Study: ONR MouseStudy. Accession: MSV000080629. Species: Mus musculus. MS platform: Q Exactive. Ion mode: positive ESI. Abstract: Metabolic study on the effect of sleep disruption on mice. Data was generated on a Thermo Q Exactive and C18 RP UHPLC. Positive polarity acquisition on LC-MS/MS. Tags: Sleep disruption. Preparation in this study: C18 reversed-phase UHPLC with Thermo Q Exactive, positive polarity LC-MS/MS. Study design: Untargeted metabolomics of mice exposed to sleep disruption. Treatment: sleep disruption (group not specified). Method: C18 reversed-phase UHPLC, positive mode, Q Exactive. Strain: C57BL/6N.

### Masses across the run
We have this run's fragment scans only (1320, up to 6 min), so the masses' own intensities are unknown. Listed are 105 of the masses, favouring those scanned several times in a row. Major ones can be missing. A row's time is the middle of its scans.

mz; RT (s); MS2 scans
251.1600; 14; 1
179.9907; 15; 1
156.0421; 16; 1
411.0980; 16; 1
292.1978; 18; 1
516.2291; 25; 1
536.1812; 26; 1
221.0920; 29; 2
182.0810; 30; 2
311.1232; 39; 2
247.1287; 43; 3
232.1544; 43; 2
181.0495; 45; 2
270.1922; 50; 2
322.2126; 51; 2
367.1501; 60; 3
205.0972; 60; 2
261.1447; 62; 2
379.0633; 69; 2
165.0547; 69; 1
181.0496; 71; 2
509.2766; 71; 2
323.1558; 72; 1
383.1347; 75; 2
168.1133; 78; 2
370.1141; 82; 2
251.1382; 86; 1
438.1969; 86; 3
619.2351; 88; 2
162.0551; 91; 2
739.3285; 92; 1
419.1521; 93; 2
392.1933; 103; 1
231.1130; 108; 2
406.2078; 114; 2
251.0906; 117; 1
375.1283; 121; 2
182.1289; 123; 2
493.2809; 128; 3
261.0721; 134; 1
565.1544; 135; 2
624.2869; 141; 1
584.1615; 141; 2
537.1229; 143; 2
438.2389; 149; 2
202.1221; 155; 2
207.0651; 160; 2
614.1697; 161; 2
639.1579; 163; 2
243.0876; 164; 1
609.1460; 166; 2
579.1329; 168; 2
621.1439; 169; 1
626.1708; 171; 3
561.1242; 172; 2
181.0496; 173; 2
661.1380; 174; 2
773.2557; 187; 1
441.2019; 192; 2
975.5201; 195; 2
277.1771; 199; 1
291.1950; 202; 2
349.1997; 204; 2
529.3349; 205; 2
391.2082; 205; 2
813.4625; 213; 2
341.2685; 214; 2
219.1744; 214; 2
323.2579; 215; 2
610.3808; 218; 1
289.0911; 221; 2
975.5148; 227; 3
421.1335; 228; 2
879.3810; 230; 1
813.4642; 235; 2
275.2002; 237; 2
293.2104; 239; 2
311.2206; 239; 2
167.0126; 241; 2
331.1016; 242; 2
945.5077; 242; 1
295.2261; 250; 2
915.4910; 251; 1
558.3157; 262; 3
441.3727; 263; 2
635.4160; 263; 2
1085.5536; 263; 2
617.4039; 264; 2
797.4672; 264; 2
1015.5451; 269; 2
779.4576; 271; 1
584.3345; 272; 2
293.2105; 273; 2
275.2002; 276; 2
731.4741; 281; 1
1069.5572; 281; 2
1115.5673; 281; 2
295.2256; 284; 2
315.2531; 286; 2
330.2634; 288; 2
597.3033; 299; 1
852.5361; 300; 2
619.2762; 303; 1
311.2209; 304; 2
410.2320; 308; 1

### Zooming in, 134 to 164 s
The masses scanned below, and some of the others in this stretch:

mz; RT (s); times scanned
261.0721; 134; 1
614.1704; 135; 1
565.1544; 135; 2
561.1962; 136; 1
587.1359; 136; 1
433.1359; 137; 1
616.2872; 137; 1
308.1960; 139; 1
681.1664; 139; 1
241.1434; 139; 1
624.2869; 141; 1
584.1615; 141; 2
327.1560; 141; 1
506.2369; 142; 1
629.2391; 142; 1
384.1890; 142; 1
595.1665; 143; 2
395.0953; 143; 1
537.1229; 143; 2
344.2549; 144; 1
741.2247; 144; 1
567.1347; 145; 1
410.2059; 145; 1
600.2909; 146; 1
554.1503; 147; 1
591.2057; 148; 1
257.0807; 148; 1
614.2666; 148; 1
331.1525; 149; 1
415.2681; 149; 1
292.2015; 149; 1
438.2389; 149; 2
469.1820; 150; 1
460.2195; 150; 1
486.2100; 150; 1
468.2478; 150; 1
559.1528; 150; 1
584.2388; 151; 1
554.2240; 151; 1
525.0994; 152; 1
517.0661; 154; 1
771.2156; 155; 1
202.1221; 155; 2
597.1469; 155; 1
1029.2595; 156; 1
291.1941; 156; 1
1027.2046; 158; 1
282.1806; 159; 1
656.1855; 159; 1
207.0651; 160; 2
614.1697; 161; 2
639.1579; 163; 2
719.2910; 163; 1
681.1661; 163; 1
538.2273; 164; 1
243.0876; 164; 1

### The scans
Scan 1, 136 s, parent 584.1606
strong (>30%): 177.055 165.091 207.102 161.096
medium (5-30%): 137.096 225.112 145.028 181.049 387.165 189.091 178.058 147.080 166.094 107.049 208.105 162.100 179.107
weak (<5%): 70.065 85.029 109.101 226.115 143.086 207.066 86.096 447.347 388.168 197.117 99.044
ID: Best ion formula, uncertain: C25H30NO15+. This scan alone may not settle the call. (p = 0.84)

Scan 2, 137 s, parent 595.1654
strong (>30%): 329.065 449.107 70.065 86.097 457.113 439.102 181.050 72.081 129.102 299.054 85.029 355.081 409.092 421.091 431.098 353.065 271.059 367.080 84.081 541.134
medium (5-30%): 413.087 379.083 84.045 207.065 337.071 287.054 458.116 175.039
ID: Mass differences fit 3 H2O to 541.134, C6H10O4 to 449.107, C12H20O10 to 271.059. Small ions: 86.097 C5H12N+, 85.029 C4H5O2+, 84.081 C5H10N+, 72.081 C4H10N+, 70.065 C4H8N+.

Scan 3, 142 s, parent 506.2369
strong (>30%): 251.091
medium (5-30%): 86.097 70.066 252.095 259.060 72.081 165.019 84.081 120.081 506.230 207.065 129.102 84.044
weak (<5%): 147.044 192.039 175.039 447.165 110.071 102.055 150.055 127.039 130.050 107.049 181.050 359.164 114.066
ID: Best ion formula, uncertain: C26H36NO9+. (p = 0.53)

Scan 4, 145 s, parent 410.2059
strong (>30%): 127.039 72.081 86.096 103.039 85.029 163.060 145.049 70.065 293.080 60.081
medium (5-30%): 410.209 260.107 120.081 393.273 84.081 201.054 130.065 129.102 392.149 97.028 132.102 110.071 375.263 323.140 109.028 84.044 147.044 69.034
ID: Small ions: 103.039 C4H7O3+, 86.096 C5H12N+, 85.029 C4H5O2+, 72.081 C4H10N+, 70.065 C4H8N+.

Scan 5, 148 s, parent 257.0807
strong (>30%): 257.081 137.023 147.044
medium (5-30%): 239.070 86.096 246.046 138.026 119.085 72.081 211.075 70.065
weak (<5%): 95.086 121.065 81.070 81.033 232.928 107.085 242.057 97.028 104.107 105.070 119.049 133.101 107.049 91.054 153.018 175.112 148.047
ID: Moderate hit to isoliquiritigenin, O=C(C=Cc1ccc(O)cc1)c1ccc(O)cc1O; C15H12O4 as [M+H]+. The formula is firmer than the structure. Ambiguous: Liquiritigenin (O=C1CC(c2ccc(O)cc2)Oc2cc(O)ccc21) fits too.

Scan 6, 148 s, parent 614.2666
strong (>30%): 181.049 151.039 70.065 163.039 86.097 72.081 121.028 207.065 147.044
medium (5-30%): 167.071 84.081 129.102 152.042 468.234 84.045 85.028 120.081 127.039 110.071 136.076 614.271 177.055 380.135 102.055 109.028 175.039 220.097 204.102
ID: Small ions: 86.097 C5H12N+, 84.081 C5H10N+, 84.045 C4H6NO+, 72.081 C4H10N+, 70.065 C4H8N+.

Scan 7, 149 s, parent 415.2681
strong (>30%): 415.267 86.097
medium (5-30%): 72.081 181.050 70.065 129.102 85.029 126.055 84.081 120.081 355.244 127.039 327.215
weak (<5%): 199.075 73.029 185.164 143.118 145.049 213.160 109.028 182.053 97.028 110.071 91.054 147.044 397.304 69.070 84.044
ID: Small ions: 86.097 C5H12N+, 85.029 C4H5O2+, 84.081 C5H10N+, 72.081 C4H10N+, 70.065 C4H8N+.

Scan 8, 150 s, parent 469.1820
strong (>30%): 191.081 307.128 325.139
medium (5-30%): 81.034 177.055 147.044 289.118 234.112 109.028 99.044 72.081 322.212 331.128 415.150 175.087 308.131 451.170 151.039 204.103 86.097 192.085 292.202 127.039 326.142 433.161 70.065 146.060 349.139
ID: Mass differences fit 3 H2O to 415.150, C6H10O5 to 307.128, C6H12O6 to 289.118. Best ion formula, uncertain: C21H29N2O10+. (p = 0.54)

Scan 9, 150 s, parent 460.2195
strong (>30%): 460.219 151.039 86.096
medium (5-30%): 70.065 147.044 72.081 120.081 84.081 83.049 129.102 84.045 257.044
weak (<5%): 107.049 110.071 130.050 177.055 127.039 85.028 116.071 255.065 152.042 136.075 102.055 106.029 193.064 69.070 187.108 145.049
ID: Likely formula C25H31N3O4 ([M+Na]+, ion C25H31N3NaO4+). Another ion of the same compound would help confirm this. (p = 0.73)

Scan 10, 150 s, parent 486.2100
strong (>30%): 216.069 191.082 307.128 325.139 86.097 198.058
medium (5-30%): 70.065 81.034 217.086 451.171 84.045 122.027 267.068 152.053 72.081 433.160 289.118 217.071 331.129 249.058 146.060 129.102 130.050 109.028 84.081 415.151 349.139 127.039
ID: Best ion formula, uncertain: C21H32N3O10+. This scan alone may not settle the call. (p = 0.70)

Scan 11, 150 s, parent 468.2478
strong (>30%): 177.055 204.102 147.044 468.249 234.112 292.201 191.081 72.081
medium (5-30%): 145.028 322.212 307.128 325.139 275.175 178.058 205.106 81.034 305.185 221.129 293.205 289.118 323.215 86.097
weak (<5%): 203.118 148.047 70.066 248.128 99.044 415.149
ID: [M+H]+ of C26H33N3O5; a weak lead is COc1cc(C=CC(=O)NCCCCNCCCNC(=O)C=Cc2ccc(O)cc2)ccc1O or something close to it. (p = 0.52).
Structure candidates for C26H33N3O5 [M+H]+, most likely first: 0.04 COc1cc(C=CC(=O)NCCCCNCCCNC(=O)C=Cc2ccc(O)cc2)ccc1O | 0.04 COc1cc(C=CC(=O)NCCCN(CCCCN)C(=O)C=Cc2ccc(O)cc2)ccc1O | 0.03 COc1cc(C=CC(=O)NCCCNCCCCNC(=O)C=Cc2ccc(O)cc2)ccc1O | 0.03 COc1cc(C=CC(=O)N(CCCCN)CCCNC(=O)C=Cc2ccc(O)cc2)ccc1O | 0.86 something else

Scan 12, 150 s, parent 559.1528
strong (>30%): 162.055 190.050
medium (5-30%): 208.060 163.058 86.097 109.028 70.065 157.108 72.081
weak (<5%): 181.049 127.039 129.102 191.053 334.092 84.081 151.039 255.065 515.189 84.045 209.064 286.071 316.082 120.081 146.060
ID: Small ions: 86.097 C5H12N+, 72.081 C4H10N+, 70.065 C4H8N+.

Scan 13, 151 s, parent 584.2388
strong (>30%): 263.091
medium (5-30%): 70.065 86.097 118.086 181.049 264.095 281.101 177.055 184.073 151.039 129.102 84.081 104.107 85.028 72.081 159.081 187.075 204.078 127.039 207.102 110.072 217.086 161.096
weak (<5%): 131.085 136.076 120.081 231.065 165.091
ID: Small ions: 118.086 C5H12NO2+, 104.107 C5H14NO+, 86.097 C5H12N+, 84.081 C5H10N+, 70.065 C4H8N+.

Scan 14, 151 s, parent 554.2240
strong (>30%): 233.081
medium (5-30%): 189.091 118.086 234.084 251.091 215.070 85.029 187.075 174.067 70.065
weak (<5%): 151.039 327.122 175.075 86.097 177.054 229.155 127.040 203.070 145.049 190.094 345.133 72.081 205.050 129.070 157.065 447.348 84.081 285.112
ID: The ion is C26H36NO12+. (p = 0.99)

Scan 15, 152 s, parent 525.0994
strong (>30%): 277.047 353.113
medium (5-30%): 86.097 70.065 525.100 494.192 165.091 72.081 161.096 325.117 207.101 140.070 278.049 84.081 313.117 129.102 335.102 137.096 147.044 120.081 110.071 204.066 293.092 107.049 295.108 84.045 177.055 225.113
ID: Small ions: 120.081 C8H10N+, 86.097 C5H12N+, 84.081 C5H10N+, 72.081 C4H10N+, 70.065 C4H8N+.

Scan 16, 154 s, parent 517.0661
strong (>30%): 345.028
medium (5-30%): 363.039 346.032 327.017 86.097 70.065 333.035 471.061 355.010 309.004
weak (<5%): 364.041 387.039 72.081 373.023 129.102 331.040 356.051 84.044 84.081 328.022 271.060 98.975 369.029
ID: Small ions: 86.097 C5H12N+, 70.065 C4H8N+. Ranked ion formulas (unconfirmed): C21H17N4O10S+, score 0.09.

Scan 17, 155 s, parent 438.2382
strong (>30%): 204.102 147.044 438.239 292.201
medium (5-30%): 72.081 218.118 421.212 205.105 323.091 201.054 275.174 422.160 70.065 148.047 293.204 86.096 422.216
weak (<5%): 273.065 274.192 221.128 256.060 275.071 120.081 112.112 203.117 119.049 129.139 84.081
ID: Elutes with scan 9, and together they fit one molecule, C25H31N3O4, as [M+Na]+ there and [M+H]+ here. The ion is then C25H32N3O4+.

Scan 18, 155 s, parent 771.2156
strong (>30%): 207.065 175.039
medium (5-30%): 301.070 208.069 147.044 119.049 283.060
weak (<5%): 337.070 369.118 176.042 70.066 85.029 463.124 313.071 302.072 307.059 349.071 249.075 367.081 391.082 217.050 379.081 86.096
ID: The ion is C37H39O18+. (p = 0.99) Class: Flavonoids.

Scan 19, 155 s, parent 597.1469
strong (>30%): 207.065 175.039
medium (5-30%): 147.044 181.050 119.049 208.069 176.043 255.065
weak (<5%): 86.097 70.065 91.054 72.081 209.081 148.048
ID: Best ion formula, uncertain: C26H29O16+. (p = 0.79) Class: Organooxygen compounds.

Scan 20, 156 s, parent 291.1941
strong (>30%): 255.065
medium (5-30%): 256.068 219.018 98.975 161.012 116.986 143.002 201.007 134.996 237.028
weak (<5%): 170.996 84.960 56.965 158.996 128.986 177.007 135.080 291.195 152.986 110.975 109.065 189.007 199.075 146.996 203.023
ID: Best ion formula, uncertain: C18H27O3+. This scan alone may not settle the call. Some main peaks are unassigned, so the spectrum may be mixed.

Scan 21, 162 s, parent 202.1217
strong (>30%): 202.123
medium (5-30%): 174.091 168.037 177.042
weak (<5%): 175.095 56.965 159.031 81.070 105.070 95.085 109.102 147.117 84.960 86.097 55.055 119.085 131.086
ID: Mass differences fit C2H4 to 174.091. Likely formula C13H15NO ([M+H]+, ion C13H16NO+). (p = 0.78). Class: Quinolines and derivatives. This scan alone may not settle the call.
Structure candidates for C13H15NO [M+H]+, most likely first: 0.41 6-ethoxy-2,4-dimethylquinoline, CCOc1ccc2nc(C)cc(C)c2c1 | 0.59 something else

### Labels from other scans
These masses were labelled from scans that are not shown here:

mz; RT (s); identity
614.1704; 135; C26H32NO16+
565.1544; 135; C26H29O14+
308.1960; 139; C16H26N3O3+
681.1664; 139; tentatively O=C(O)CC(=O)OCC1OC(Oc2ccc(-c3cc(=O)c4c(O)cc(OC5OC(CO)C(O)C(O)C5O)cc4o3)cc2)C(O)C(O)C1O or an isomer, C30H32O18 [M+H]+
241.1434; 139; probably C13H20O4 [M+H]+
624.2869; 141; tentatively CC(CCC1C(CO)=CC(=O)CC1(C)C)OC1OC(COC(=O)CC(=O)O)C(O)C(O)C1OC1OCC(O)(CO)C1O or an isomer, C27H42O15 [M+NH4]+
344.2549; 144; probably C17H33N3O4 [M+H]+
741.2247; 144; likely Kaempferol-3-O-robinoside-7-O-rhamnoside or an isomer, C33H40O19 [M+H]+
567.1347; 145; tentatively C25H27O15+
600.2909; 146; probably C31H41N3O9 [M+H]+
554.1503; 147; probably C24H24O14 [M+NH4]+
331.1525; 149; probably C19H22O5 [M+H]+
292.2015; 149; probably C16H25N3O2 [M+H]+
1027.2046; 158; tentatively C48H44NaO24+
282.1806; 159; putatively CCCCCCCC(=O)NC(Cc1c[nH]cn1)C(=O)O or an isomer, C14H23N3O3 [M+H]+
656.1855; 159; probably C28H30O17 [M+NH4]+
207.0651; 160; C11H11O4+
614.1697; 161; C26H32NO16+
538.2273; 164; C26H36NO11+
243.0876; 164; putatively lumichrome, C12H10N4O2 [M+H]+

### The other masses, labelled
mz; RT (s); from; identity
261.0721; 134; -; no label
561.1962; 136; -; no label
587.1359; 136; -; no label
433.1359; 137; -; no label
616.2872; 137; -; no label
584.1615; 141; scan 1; tentatively C25H30NO15+
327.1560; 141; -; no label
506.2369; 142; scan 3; tentatively C26H36NO9+
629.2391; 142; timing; probably [M+Na]+ of the molecule that gives 624.2869 (C27H42O15)
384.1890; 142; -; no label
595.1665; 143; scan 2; no label
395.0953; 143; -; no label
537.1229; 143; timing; probably [M+H]+ of the molecule that gives 554.1503 (C24H24O14)
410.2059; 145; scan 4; no label
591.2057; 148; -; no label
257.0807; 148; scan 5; tentatively isoliquiritigenin or an isomer, C15H12O4 [M+H]+
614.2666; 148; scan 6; no label
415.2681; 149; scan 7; no label
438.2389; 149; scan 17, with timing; probably [M+H]+ of the molecule that gives 460.2195 (C25H31N3O4)
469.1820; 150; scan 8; tentatively C21H29N2O10+
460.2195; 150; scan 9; probably C25H31N3O4 [M+Na]+
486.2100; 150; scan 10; tentatively C21H32N3O10+
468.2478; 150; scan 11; tentatively COc1cc(C=CC(=O)NCCCCNCCCNC(=O)C=Cc2ccc(O)cc2)ccc1O or an isomer, C26H33N3O5 [M+H]+
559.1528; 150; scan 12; no label
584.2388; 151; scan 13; no label
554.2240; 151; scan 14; C26H36NO12+
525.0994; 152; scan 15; no label
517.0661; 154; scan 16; no label
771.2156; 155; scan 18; C37H39O18+
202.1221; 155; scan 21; probably C13H15NO [M+H]+
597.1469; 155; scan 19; tentatively C26H29O16+
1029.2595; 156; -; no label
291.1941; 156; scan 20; tentatively C18H27O3+ (the spectrum may be mixed)
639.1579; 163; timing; probably [M+H]+ of the molecule that gives 656.1855 (C28H30O17)
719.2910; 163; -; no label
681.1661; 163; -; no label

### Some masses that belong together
- At 141 s, 2 masses probably come from one molecule, tentatively CC(CCC1C(CO)=CC(=O)CC1(C)C)OC1OC(COC(=O)CC(=O)O)C(O)C(O)C1OC1OCC(O)(CO)C1O or an isomer (C27H42O15): 624.2869 [M+NH4]+ and 629.2391 [M+Na]+.
- At 147 s, 2 masses probably come from one molecule, C24H24O14: 554.1503 [M+NH4]+ and 537.1229 [M+H]+.
- At 150 s, 2 masses probably come from one molecule, C25H31N3O4: 460.2195 [M+Na]+ and 438.2389 [M+H]+.
- At 159 s, 2 masses probably come from one molecule, C28H30O17: 656.1855 [M+NH4]+ and 639.1579 [M+H]+.